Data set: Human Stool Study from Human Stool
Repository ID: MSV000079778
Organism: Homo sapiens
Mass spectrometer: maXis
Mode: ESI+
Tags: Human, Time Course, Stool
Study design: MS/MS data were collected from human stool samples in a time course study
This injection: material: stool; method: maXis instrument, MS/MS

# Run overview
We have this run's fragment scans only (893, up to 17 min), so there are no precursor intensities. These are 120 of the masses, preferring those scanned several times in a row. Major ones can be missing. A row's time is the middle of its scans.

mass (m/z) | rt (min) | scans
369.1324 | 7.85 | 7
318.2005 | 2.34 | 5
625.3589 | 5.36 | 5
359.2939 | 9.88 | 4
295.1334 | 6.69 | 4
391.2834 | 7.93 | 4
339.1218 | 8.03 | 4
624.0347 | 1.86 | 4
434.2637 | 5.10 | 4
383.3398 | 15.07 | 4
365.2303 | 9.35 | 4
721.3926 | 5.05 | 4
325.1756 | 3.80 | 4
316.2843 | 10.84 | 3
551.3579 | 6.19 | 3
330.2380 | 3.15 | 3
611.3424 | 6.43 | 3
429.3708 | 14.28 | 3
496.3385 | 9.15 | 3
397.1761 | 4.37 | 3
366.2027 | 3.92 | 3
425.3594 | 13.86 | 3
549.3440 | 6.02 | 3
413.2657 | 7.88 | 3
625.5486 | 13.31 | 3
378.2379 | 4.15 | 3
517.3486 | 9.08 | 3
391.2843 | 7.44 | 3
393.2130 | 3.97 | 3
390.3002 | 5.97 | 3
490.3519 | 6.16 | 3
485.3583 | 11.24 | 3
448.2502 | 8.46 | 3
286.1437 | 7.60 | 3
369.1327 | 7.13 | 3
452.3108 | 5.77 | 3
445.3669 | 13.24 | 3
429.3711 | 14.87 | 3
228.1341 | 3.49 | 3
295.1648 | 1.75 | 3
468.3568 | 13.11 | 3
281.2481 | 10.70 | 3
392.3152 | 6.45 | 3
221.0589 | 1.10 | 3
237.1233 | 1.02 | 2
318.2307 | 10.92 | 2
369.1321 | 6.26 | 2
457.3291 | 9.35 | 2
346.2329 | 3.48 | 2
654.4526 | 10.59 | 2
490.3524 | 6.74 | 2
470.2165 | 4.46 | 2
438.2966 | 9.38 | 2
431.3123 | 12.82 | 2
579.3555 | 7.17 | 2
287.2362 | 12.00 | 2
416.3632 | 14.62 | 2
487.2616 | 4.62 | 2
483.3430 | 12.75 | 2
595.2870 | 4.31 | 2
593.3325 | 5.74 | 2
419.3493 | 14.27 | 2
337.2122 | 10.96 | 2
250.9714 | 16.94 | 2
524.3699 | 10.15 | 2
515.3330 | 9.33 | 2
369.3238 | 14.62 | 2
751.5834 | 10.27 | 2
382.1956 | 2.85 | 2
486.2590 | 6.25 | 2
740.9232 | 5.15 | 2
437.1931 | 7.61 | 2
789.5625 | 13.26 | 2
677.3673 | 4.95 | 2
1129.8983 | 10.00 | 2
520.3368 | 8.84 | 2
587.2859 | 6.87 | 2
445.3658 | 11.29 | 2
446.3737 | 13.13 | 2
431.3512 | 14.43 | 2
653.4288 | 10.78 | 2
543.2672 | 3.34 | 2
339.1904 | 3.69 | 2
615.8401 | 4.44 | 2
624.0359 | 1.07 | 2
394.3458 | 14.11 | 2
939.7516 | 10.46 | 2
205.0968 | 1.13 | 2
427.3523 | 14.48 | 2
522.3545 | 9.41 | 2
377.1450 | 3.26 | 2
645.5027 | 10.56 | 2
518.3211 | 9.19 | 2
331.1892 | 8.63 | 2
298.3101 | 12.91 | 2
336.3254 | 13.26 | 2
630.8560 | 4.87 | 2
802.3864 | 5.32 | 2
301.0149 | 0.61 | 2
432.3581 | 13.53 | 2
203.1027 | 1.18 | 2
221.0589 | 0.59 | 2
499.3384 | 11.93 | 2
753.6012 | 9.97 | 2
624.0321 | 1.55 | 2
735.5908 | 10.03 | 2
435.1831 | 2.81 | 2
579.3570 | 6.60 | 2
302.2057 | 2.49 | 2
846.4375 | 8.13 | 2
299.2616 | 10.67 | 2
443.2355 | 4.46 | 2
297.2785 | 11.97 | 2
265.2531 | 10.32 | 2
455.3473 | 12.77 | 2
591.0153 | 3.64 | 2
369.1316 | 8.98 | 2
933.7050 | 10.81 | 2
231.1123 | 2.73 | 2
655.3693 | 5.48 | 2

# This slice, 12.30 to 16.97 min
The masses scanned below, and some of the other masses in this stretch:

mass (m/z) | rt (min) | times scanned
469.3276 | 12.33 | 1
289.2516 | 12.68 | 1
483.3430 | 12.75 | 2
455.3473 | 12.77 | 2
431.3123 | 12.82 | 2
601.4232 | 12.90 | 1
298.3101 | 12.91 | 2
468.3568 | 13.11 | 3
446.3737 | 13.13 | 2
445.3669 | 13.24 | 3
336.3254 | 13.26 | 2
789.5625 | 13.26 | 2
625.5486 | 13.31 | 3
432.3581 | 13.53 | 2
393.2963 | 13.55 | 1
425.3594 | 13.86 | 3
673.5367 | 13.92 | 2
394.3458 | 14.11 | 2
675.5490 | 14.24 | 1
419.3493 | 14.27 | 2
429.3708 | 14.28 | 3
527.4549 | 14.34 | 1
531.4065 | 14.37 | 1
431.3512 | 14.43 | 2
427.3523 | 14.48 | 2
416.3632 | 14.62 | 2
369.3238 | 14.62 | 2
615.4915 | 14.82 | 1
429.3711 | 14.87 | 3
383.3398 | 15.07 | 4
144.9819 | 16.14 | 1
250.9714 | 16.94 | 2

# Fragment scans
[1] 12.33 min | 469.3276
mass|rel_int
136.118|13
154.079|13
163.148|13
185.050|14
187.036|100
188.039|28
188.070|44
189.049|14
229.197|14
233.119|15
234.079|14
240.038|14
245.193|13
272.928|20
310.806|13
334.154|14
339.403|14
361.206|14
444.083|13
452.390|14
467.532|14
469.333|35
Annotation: Fragments with one fitting formula: 163.148 C12H19+. Formula: undetermined. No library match.

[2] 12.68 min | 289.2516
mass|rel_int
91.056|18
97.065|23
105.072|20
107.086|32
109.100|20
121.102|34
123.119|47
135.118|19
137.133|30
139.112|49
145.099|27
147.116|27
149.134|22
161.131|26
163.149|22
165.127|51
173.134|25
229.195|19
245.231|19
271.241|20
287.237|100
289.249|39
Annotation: Ion formula C20H33O+; adduct and structure open.

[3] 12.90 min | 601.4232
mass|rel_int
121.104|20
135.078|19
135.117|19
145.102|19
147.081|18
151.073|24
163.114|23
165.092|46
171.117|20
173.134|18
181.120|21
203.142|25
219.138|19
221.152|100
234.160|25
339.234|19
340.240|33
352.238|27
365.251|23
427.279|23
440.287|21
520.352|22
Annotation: Best ion formula, uncertain: C40H57O4+. The call may need more than this one scan.

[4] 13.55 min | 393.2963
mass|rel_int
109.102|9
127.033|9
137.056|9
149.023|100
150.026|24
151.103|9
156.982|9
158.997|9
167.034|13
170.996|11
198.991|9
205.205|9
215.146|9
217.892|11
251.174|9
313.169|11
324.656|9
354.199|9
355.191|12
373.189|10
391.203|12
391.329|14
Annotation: Best ion formula, uncertain: C22H42NaO4+. A better scan would help confirm this.

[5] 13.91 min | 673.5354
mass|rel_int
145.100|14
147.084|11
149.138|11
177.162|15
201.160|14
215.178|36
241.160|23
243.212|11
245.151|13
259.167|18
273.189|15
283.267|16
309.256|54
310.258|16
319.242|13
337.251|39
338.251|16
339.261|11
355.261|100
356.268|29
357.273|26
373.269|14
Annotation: Ion formula C42H73O6+; adduct and structure open. A better scan would help confirm this.

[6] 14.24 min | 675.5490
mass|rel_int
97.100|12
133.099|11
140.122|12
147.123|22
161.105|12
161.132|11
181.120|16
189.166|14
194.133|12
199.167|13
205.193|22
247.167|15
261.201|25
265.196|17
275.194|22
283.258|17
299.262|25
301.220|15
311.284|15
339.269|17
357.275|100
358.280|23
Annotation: Fragments with one fitting formula: 161.132 C12H17+, 147.123 C5H15N4O+, 97.100 C7H13+. Formula: undetermined. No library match.

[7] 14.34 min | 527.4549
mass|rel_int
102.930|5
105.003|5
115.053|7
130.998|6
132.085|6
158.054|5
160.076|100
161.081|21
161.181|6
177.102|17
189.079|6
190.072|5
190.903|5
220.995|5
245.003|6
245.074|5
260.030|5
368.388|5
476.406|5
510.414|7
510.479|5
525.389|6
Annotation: Tentatively N-lignoceroyl-5-hydroxytryptamide, CCCCCCCCCCCCCCCCCCCCCCCC(=O)NCCc1c[nH]c2ccc(O)cc12 or a related isomer (C34H58N2O2, [M+H]+). (p = 0.54). Likely class: Indoles and derivatives.
Peak assignments:
160.076 C10H10NO+
177.102 C10H13N2O+
368.388 C24H50NO+ (loss of C10H9NO)

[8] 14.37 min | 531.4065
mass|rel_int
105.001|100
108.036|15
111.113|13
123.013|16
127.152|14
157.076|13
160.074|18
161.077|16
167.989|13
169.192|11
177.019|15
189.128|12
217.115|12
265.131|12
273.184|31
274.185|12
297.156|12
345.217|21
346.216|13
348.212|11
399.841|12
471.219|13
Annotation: Best ion formula, uncertain: C30H59O5S+. Some main peaks are unassigned, so the spectrum may be mixed.

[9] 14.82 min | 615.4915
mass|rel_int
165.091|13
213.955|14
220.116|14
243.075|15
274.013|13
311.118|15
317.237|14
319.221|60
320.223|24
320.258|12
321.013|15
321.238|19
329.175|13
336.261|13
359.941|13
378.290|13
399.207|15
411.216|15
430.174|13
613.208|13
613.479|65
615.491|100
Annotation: Candidate ion formulas, none certain: C34H67N2O7+ 0.17. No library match.

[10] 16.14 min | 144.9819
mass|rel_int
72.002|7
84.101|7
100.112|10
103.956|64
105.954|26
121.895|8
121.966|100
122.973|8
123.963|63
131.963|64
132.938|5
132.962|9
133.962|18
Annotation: Likely inorganic or metal-containing ion. (p = 0.80)

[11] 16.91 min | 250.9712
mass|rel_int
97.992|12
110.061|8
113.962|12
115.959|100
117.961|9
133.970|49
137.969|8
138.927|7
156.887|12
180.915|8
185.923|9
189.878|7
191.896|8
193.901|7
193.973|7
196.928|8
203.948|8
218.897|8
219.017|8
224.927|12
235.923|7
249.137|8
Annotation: Likely inorganic or metal-containing ion. (p = 0.65)

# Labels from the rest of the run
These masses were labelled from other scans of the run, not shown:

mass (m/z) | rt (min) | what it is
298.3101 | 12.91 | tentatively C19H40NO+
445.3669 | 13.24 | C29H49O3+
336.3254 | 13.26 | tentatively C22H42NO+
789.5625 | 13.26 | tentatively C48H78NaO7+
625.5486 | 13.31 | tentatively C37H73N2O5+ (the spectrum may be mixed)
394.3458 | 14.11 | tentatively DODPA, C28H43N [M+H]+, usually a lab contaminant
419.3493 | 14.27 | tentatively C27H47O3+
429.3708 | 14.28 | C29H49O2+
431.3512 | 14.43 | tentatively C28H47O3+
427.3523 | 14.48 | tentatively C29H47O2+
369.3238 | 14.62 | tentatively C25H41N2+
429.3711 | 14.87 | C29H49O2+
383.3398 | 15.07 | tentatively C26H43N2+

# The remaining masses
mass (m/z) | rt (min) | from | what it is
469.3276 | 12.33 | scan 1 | no label
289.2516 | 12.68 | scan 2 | probably C20H33O+
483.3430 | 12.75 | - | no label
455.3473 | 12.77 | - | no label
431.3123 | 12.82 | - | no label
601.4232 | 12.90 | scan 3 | tentatively C40H57O4+
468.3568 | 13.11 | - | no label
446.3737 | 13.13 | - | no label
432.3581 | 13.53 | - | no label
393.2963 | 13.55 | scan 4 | tentatively C22H42NaO4+
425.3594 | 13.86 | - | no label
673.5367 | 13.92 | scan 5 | probably C42H73O6+
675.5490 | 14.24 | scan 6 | no label
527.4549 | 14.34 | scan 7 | tentatively N-lignoceroyl-5-hydroxytryptamide or an isomer, C34H58N2O2 [M+H]+
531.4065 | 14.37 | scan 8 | tentatively C30H59O5S+ (the spectrum may be mixed)
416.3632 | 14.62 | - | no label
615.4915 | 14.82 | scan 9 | no label
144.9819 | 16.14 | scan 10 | probably an inorganic or metal-containing ion
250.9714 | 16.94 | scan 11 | probably an inorganic or metal-containing ion